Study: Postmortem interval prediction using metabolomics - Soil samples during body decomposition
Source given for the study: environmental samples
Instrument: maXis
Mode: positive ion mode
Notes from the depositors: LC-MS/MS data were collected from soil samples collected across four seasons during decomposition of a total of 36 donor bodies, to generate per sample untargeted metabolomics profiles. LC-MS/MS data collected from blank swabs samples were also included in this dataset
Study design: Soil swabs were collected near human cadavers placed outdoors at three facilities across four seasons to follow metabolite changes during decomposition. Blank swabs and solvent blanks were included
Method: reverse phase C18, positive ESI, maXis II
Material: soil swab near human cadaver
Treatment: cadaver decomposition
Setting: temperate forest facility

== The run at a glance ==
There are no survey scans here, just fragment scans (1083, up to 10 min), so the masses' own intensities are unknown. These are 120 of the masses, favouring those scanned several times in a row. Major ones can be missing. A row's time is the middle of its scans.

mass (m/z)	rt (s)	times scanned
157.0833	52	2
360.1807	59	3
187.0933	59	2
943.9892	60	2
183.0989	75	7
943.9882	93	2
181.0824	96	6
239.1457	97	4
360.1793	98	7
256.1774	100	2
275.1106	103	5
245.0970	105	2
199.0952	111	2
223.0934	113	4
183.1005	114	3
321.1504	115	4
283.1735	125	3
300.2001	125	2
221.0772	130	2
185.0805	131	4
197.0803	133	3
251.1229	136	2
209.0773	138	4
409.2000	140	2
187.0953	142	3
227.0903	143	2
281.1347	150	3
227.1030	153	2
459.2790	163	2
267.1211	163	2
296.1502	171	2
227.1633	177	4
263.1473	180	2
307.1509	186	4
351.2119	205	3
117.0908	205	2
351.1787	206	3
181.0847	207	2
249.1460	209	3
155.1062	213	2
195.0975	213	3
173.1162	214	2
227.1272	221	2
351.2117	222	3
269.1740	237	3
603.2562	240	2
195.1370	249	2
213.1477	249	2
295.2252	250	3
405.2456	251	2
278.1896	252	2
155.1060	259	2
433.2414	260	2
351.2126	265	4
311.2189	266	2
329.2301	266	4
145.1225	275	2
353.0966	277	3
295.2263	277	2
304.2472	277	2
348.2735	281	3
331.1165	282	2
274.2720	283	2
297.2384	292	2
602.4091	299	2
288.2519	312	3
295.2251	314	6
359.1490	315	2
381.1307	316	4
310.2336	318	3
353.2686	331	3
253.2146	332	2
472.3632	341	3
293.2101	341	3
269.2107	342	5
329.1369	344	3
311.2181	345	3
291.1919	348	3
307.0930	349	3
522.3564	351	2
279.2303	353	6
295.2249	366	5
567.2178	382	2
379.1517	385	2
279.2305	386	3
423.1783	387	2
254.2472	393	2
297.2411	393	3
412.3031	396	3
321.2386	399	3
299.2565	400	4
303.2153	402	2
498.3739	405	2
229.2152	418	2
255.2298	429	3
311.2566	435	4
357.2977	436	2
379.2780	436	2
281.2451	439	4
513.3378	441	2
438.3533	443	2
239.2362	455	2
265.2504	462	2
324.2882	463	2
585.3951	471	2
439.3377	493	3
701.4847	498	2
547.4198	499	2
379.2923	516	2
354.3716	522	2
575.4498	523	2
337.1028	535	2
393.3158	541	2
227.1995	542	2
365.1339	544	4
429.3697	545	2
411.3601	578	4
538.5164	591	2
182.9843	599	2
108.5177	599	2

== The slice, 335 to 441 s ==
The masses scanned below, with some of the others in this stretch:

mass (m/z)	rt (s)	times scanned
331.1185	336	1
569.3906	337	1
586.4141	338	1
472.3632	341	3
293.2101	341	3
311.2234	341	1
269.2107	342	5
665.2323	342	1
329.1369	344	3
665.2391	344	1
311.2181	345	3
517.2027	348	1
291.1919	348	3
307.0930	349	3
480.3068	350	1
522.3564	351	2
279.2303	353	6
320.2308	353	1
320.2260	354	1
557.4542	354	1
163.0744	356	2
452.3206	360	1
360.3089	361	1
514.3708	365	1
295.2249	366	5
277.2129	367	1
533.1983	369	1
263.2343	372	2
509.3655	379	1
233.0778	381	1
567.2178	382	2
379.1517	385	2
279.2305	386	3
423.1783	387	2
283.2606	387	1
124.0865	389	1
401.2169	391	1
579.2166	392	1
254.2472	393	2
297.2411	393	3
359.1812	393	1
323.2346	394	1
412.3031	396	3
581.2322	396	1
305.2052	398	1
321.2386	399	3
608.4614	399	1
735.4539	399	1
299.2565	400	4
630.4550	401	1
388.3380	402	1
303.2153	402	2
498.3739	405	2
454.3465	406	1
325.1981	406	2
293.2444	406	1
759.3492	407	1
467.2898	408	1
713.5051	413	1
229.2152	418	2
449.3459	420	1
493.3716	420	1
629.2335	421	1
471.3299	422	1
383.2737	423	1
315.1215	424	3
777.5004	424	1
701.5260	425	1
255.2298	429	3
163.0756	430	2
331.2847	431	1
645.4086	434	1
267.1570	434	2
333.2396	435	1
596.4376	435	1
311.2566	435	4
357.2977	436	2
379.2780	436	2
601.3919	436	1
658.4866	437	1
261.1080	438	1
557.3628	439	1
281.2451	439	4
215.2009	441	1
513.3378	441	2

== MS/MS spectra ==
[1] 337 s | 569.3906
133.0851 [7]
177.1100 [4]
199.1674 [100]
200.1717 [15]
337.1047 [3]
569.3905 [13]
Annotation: [M+H]+ of C28H56O11; best candidate, uncertain: CCCCCCCCCC(=O)OCCOCCOCCOCCOCCOCCOCCOCCOCCO. (p = 0.68).
Ranked candidates for C28H56O11 [M+H]+: CCCCCCCCCC(=O)OCCOCCOCCOCCOCCOCCOCCOCCOCCO: 0.68 | other: 0.32
Peak assignments: 569.3905 = precursor | 199.1674 = C12H23O2+ | 133.0851 = C6H13O3+

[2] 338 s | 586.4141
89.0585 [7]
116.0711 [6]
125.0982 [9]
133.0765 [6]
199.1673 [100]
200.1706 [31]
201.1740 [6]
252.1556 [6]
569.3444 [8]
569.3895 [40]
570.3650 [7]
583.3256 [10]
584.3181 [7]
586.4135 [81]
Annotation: Comes out with scan 1, and together they fit one molecule, C28H56O11, as [M+H]+ there and [M+NH4]+ here. [M+NH4]+ of C28H56O11; best candidate, uncertain: CCCCCCCCCC(=O)OCCOCCOCCOCCOCCOCCOCCOCCOCCO. (p = 0.66). Likely class: Fatty Acyls. A better scan would help confirm this.
Ranked candidates for C28H56O11 [M+NH4]+: CCCCCCCCCC(=O)OCCOCCOCCOCCOCCOCCOCCOCCOCCO: 0.66 | other: 0.34
Peak assignments: 586.4135 = precursor | 569.3895 = C28H57O11+ (NH3 lost) | 199.1673 = C12H23O2+ | 89.0585 = C4H9O2+

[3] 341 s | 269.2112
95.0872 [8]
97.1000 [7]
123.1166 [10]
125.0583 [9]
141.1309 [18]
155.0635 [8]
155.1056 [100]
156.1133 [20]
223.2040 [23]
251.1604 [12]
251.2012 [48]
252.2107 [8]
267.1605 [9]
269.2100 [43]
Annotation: Ion formula C16H29O3+; adduct and structure open. (p = 0.95).
Peak assignments: 269.2100 = precursor | 251.2012 = C16H27O2+ (H2O lost) | 223.2040 = C15H27O+ (CH2O2 lost) | 155.1056 = C9H15O2+ | 125.0583 = C7H9O2+ | 123.1166 = C9H15+ | 97.1000 = C7H13+ | 95.0872 = C7H11+

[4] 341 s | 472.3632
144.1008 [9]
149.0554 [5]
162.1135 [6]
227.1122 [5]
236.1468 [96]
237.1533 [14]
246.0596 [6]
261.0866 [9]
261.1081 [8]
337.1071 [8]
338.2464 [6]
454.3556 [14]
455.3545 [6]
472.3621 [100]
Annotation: Level 3: LDGTS 16:1 | C26H49NO6 | [M+H]+. The chain is known only by its carbons and double bonds.
Peak assignments: 472.3621 = precursor | 454.3556 = C26H48NO5+ (H2O lost) | 236.1468 = C10H22NO5+ | 162.1135 = C7H16NO3+ | 144.1008 = C7H14NO2+

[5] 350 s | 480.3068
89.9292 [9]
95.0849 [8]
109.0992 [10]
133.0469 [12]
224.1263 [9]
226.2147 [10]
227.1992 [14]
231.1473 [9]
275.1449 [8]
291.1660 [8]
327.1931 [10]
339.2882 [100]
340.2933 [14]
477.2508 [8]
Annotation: Level 3: LPE 18:1 | C23H46NO7P | [M+H]+.
Peak assignments: 339.2882 = C21H39O3+ | 327.1931 = C14H32O6P+ | 227.1992 = C14H27O2+ | 226.2147 = C14H28NO+ | 224.1263 = C12H18NO3+ | 109.0992 = C8H13+ | 95.0849 = C7H11+

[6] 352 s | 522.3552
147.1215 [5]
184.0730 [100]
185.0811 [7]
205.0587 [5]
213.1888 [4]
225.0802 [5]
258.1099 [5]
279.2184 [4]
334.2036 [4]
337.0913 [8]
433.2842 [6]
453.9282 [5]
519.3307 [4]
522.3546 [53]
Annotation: Ion formula C26H53NO7P+; adduct and structure open. (p = 0.97). Likely class: Glycerophospholipids.
Peak assignments: 522.3546 = precursor | 433.2842 = C26H42O3P+ | 185.0811 = C9H13O4+ | 184.0730 = C5H15NO4P+

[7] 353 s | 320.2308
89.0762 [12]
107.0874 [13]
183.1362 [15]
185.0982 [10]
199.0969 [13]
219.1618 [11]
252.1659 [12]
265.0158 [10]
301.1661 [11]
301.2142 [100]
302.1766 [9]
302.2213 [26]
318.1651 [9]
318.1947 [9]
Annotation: Neutral losses: H2O to 302.2213. Tentative formulas, best first: C18H30N3O2+ 0.27. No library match.

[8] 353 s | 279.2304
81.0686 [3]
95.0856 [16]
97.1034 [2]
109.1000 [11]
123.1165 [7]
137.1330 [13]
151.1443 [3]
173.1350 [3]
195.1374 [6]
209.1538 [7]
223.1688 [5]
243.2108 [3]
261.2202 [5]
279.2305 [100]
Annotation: C18H30O2, [M+H]+: FA 18:3 or an isomer (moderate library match). Double-bond position and branching are not determined. Class: fatty acid.
Peak assignments: 279.2305 = precursor | 261.2202 = C18H29O+ (H2O lost) | 243.2108 = C18H27+ (2 H2O lost) | 223.1688 = C14H23O2+ (C4H8 lost) | 209.1538 = C13H21O2+ (C5H10 lost) | 195.1374 = C12H19O2+ (C6H12 lost) | 137.1330 = C10H17+ | 123.1165 = C9H15+ | 109.1000 = C8H13+ | 95.0856 = C7H11+ | 81.0686 = C6H9+

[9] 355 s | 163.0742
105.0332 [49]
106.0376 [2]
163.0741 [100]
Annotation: Ion formula C10H11O2+; adduct and structure open. (p = 1.00).
Ranked candidates: Allyl benzoate, C=CCOC(=O)c1ccccc1 as [M+H]+: 0.21 | Benzoylacetone, CC(=O)CC(=O)c1ccccc1 as [M+H]+: 0.11 | 3-hydroxypropyl benzoate, O=C(OCCCO)c1ccccc1 as [M+H-H2O]+: 0.06 | other: 0.62
Peak assignments: 163.0741 = precursor | 105.0332 = C7H5O+ (C3H6O lost)

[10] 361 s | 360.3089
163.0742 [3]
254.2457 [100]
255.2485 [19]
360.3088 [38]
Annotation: Ion C20H42NO4+, likely [M+H]+ of C20H41NO4; structure open. (p = 0.99). Likely class: Carboxylic acids and derivatives.
Ranked candidates for C20H41NO4 [M+H]+: CCCCCCCCCCCCN(CCOCCOCCO)C(C)=O (in silico): 0.14 | other: 0.86
Peak assignments: 360.3088 = precursor | 254.2457 = C16H32NO+

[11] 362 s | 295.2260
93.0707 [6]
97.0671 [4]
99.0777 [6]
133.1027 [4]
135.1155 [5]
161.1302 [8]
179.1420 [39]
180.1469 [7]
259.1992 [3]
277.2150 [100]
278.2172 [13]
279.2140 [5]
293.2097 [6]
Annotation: Ion C18H31O3+, likely [M+H]+ of C18H30O3; structure open. (p = 0.98).
Peak assignments: 277.2150 = C18H29O2+ (H2O lost) | 179.1420 = C12H19O+ | 135.1155 = C10H15+ | 93.0707 = C7H9+

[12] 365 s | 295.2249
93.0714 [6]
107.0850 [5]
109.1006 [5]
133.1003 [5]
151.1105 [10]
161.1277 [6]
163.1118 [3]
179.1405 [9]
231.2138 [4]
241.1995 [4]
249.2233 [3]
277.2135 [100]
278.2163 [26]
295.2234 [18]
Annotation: Ion C18H31O3+, likely [M+H]+ of C18H30O3; structure open. (p = 0.90). Likely class: Fatty Acyls.
Peak assignments: 277.2135 = C18H29O2+ (H2O lost) | 151.1105 = C10H15O+ | 133.1003 = C10H13+ | 109.1006 = C8H13+ | 107.0850 = C8H11+ | 93.0714 = C7H9+

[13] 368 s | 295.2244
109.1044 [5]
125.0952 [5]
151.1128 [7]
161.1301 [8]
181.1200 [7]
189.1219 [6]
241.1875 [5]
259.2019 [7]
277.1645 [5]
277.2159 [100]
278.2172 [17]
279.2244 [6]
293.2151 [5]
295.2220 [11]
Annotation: Ion C18H31O3+, likely [M+H]+ of C18H30O3; structure open. (p = 0.92).
Ranked candidates for C18H30O3 [M+H]+: 8-(5-hexylfuran-2-yl)octanoic acid, CCCCCCc1ccc(CCCCCCCC(=O)O)o1: 0.15 | OPC-8, CCC=CCC1C(=O)CCC1CCCCCCCC(=O)O: 0.03 | other: 0.82
Peak assignments: 277.2159 = C18H29O2+ (H2O lost) | 151.1128 = C10H15O+ | 125.0952 = C8H13O+

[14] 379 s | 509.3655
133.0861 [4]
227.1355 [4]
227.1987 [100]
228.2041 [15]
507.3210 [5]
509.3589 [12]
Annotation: Ion C26H53O9+, likely [M+H]+ of C26H52O9; structure open. (p = 0.72).
Ranked candidates for C26H52O9 [M+H]+: CCCCCCCCCCCC(=O)OCCOCCOCCOCCOCCOCCOCCO: 0.46 | other: 0.54
Peak assignments: 227.1987 = C14H27O2+ | 133.0861 = C6H13O3+

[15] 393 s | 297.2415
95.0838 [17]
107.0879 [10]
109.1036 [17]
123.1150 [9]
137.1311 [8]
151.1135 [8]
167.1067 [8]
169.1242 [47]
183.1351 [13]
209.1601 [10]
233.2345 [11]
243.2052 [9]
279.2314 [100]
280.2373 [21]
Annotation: Ion formula C18H33O3+; adduct and structure open. (p = 0.95).
Peak assignments: 279.2314 = C18H31O2+ (H2O lost) | 169.1242 = C10H17O2+ | 167.1067 = C10H15O2+ | 151.1135 = C10H15O+ | 137.1311 = C10H17+ | 123.1150 = C9H15+ | 95.0838 = C7H11+

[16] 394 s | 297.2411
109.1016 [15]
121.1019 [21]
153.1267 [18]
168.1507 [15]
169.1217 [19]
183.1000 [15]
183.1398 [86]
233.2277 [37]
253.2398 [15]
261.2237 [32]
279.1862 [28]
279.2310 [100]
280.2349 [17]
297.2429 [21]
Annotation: Ion formula C18H33O3+; adduct and structure open. (p = 0.96).
Peak assignments: 297.2429 = precursor | 279.2310 = C18H31O2+ (H2O lost) | 261.2237 = C18H29O+ (2 H2O lost) | 233.2277 = C17H29+ (CH2O2 + H2O lost) | 183.1398 = C11H19O2+ | 183.1000 = C10H15O3+ | 169.1217 = C10H17O2+ | 153.1267 = C10H17O+ | 121.1019 = C9H13+ | 109.1016 = C8H13+

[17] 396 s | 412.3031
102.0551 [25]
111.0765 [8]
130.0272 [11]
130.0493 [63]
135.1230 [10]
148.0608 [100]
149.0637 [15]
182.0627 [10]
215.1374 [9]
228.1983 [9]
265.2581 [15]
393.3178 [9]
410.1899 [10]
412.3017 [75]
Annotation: Ion C23H42NO5+, likely [M+H]+ of C23H41NO5; structure open. (p = 0.98). Likely class: Carboxylic acids and derivatives.
Peak assignments: 412.3017 = precursor | 228.1983 = C13H26NO2+ | 148.0608 = C5H10NO4+ | 130.0493 = C5H8NO3+ | 102.0551 = C4H8NO2+

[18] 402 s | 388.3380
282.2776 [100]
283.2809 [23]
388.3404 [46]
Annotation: Tentative formulas, best first: C22H46NO4+ 0.10. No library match.

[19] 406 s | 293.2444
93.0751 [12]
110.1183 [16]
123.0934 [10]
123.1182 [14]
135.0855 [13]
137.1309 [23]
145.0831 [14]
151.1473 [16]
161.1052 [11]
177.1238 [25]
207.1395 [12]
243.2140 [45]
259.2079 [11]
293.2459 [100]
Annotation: Tentative composition C19H33O2+. A better scan would help confirm this.

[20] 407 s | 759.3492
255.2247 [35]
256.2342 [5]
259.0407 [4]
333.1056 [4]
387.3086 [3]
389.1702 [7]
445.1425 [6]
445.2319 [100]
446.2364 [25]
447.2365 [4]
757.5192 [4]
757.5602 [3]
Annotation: Tentative formulas, best first: C40H56O12P+ 0.09. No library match.

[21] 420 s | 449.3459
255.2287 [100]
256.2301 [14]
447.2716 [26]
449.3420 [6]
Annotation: Ion C24H49O7+, likely [M+H]+ of C24H48O7; structure open. (p = 0.81). Likely class: Fatty Acyls.
Ranked candidates for C24H48O7 [M+H]+: CCCCCCCCCCCCCC(=O)OCCOCCOCCOCCOCCO: 0.46 | other: 0.54
Peak assignments: 449.3420 = precursor | 255.2287 = C16H31O2+

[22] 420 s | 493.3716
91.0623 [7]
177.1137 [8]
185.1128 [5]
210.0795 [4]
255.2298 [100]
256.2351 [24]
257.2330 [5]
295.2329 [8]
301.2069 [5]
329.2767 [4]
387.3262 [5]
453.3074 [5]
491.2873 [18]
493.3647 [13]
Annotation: Tentative composition C26H53O8+. A better scan would help confirm this. (p = 0.71).
Ranked candidates for C26H52O8 [M+H]+: CCCCCCCCCCCCCC(=O)OCCOCCOCCOCCOCCOCCO: 0.12 | other: 0.88
Peak assignments: 255.2298 = C16H31O2+ | 177.1137 = C8H17O4+

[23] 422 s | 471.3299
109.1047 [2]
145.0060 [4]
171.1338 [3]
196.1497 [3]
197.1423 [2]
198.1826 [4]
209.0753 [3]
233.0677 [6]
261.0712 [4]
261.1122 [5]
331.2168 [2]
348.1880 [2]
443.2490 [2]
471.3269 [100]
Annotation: Appears at about the same time as scan 21, and the two masses fit one molecule, C24H48O7, as [M+H]+ there and [M+Na]+ here. The ion is then C24H48NaO7+.

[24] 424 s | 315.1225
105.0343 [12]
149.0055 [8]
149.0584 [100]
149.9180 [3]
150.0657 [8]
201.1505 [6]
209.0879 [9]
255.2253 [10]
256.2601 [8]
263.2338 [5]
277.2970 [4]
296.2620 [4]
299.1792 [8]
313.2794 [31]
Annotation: Likely Diethylene glycol dibenzoate, O=C(OCCOCCOC(=O)c1ccccc1)c1ccccc1 (C18H18O5, [M+H]+). A better scan would help confirm this. (p = 0.87).
Ranked candidates for C18H18O5 [M+H]+: Diethylene glycol dibenzoate, O=C(OCCOCCOC(=O)c1ccccc1)c1ccccc1: 0.87 | other: 0.13
Peak assignments: 149.0584 = C9H9O2+ (piece *CCOC(=O)c1ccccc1) | 105.0343 = C7H5O+ benzoyl

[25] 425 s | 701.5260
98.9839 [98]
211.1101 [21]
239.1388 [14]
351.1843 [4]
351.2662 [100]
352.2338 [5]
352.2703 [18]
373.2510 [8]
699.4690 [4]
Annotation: Tentative composition C36H79O8P2+. (p = 0.85). Likely class: Organic phosphoric acids and derivatives.
Peak assignments: 239.1388 = C10H24O4P+ | 98.9839 = H4O4P+

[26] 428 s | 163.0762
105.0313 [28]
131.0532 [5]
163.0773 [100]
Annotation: Ion formula C10H11O2+; adduct and structure open. A better scan would help confirm this.

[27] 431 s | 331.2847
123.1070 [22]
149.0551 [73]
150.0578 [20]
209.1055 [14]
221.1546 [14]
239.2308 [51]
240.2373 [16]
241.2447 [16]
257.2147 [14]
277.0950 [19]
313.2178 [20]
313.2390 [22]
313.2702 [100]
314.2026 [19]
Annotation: Tentatively the lipid MG 16:0 (C19H38O4, [M+H]+). Some main peaks are unassigned, so the spectrum may be mixed.

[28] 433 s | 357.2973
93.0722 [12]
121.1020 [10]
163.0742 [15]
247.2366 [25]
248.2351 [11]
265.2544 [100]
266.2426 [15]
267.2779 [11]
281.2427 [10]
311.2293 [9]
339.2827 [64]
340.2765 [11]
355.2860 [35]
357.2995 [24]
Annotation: Ion C21H41O4+, likely [M+H]+ of C21H40O4; structure open.

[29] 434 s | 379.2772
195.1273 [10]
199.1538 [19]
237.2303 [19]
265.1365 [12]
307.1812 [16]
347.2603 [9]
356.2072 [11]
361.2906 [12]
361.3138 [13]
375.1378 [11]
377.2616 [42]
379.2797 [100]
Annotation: Appears at about the same time as scan 28, and together they fit one molecule, C21H40O4, as [M+H]+ there and [M+Na]+ here. So this ion is probably C21H40NaO4+.

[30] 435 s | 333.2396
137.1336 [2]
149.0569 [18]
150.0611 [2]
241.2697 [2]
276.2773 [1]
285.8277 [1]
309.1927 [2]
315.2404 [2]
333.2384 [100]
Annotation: Tentative composition C21H33O3+. A better scan would help confirm this.

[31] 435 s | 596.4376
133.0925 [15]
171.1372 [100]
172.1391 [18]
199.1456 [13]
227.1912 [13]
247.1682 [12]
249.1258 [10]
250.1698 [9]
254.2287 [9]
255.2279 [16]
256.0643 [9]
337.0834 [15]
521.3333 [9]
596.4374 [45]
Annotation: Ion C30H62NO10+, likely [M+NH4]+ of C30H58O10; structure open. A better scan would help confirm this. (p = 0.88).
Ranked candidates for C30H58O10 [M+NH4]+: CCCCCCCC(=O)OCCOCCOCCOCCOCCOCCOCCOC(=O)CCCCCCC: 0.42 | CCCCCCCCCC(=O)OCCOCCOCCOCCOCCOCCOCCOC(=O)CCCCC: 0.18 | CCCCCCCC(=O)OCCOCCOCCOCCOCCOCCOCCOC(=O)C(CC)CCCC: 0.03 | other: 0.37
Peak assignments: 596.4374 = precursor | 256.0643 = C7H14NO9+ | 249.1258 = C18H17O+ | 247.1682 = C16H23O2+ | 171.1372 = C10H19O2+

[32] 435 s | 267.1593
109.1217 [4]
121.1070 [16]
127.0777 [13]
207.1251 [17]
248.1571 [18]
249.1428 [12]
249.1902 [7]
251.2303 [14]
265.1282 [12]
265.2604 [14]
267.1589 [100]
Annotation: Tentative composition C15H23O4+. A better scan would help confirm this.

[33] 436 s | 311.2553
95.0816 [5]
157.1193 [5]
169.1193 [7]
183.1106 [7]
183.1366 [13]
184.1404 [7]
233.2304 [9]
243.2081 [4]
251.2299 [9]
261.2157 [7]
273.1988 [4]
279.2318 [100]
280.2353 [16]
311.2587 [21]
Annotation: Tentative composition C19H35O3+. (p = 0.60).
Peak assignments: 311.2587 = precursor | 279.2318 = C18H31O2+ (CH4O lost) | 243.2081 = C18H27+ | 183.1366 = C11H19O2+

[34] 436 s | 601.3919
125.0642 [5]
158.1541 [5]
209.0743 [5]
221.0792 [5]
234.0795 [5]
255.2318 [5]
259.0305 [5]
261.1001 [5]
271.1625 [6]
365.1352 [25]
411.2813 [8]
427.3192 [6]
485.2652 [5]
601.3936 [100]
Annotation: Comes out with scan 31, and the two masses fit one molecule, C30H58O10, as [M+NH4]+ there and [M+Na]+ here. The ion is then C30H58NaO10+.

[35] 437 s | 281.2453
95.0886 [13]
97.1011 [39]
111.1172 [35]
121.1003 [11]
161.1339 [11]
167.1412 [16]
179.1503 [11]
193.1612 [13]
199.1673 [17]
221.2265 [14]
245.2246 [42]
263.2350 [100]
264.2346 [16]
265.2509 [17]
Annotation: Ion formula C18H33O2+; adduct and structure open. (p = 0.97).
Peak assignments: 263.2350 = C18H31O+ (H2O lost) | 245.2246 = C18H29+ (2 H2O lost) | 221.2265 = C16H29+ (C2H4O2 lost) | 199.1673 = C12H23O2+ (C6H10 lost) | 167.1412 = C11H19O+ | 121.1003 = C9H13+ | 111.1172 = C8H15+ | 97.1011 = C7H13+

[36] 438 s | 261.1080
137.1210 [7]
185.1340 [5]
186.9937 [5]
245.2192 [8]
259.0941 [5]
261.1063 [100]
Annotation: Tentative composition C13H18NaO4+. Another ion of the same compound would help confirm this.

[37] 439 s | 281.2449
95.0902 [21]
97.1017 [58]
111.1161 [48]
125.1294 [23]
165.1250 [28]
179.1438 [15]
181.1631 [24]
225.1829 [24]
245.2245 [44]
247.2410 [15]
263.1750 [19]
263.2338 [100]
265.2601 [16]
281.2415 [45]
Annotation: Tentative composition C18H33O2+.

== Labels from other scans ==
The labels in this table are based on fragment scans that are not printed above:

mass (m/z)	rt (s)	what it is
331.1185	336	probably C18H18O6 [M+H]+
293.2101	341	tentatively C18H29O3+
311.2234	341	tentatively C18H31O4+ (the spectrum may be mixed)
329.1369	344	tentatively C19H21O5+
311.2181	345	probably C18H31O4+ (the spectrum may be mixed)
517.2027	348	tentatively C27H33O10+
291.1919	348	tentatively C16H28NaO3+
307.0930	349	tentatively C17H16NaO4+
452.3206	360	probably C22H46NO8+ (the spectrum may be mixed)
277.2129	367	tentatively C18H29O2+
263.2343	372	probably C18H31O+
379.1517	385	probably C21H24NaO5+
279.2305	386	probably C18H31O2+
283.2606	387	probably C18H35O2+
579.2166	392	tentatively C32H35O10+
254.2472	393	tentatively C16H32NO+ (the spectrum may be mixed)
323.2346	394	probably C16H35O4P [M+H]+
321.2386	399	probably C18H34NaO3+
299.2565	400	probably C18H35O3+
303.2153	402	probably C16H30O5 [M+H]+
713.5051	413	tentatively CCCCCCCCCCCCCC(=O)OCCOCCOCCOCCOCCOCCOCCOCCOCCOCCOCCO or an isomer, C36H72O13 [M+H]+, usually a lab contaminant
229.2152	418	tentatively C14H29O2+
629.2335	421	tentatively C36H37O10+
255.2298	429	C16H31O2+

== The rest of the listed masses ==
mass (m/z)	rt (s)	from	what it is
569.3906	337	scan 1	tentatively CCCCCCCCCC(=O)OCCOCCOCCOCCOCCOCCOCCOCCOCCO, C28H56O11 [M+H]+, usually a lab contaminant
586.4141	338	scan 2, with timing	probably [M+NH4]+ of the molecule that gives 569.3906 (tentatively CCCCCCCCCC(=O)OCCOCCOCCOCCOCCOCCOCCOCCOCCO), usually a lab contaminant
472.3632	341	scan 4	LDGTS 16:1, C26H49NO6 [M+H]+
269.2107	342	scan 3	C16H29O3+
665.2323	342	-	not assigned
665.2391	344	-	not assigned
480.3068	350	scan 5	LPE 18:1, C23H46NO7P [M+H]+
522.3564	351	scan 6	C26H53NO7P+
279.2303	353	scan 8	tentatively FA 18:3 or an isomer, C18H30O2 [M+H]+
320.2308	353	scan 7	not assigned
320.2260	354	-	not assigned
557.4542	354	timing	probably [2M+H]+ of the molecule that gives 279.2303 (tentatively FA 18:3 or an isomer)
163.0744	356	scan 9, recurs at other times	C10H11O2+ (perhaps background, or a peak's tail)
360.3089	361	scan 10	probably C20H41NO4 [M+H]+
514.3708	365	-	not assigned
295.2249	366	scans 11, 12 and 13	probably C18H30O3 [M+H]+
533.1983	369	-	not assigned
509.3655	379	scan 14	probably C26H52O9 [M+H]+
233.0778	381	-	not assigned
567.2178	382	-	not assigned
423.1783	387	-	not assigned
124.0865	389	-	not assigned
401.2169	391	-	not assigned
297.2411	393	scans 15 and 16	C18H33O3+
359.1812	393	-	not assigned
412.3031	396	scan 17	probably C23H41NO5 [M+H]+
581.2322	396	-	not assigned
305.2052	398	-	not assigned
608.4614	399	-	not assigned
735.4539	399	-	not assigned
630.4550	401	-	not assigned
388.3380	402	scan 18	not assigned
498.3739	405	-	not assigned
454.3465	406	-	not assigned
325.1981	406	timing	probably [M+Na]+ of the molecule that gives 303.2153 (C16H30O5)
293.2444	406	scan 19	tentatively C19H33O2+
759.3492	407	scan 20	not assigned
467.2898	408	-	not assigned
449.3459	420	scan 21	probably C24H48O7 [M+H]+
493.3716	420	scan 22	tentatively C26H53O8+
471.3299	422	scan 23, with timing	probably [M+Na]+ of the molecule that gives 449.3459 (C24H48O7)
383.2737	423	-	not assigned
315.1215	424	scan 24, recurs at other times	likely Diethylene glycol dibenzoate, C18H18O5 [M+H]+, usually a lab contaminant (perhaps background, or a peak's tail)
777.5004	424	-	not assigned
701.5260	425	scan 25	tentatively C36H79O8P2+
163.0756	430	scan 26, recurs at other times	probably C10H11O2+ (perhaps background, or a peak's tail)
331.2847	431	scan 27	tentatively MG 16:0, C19H38O4 [M+H]+ (the spectrum may be mixed)
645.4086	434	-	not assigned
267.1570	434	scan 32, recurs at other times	tentatively C15H23O4+ (perhaps background, or a peak's tail)
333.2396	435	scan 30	tentatively C21H33O3+
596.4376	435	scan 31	probably C30H58O10 [M+NH4]+
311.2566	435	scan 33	tentatively C19H35O3+
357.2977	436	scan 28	probably C21H40O4 [M+H]+
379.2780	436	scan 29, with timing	probably [M+Na]+ of the molecule that gives 357.2977 (C21H40O4)
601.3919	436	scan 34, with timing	probably [M+Na]+ of the molecule that gives 596.4376 (C30H58O10)
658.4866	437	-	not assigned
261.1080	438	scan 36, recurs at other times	tentatively C13H18NaO4+ (perhaps background, or a peak's tail)
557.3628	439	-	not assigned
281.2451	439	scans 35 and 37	C18H33O2+
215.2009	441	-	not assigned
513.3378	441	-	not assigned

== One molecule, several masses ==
- At 337 s, 2 masses probably come from one molecule, tentatively CCCCCCCCCC(=O)OCCOCCOCCOCCOCCOCCOCCOCCOCCO (C28H56O11), usually a lab contaminant: 569.3906 [M+H]+ and 586.4141 [M+NH4]+.
- At 353 s, 2 masses probably come from one molecule, tentatively FA 18:3 or an isomer (C18H30O2): 279.2303 [M+H]+ and 557.4542 [2M+H]+.
- At 402 s, 2 masses probably come from one molecule, C16H30O5: 303.2153 [M+H]+ and 325.1981 [M+Na]+.
- At 420 s, 2 masses probably come from one molecule, C24H48O7: 449.3459 [M+H]+ and 471.3299 [M+Na]+.
- At 435 s, 2 masses probably come from one molecule, C30H58O10: 596.4376 [M+NH4]+ and 601.3919 [M+Na]+.
- At 436 s, 2 masses probably come from one molecule, C21H40O4: 357.2977 [M+H]+ and 379.2780 [M+Na]+.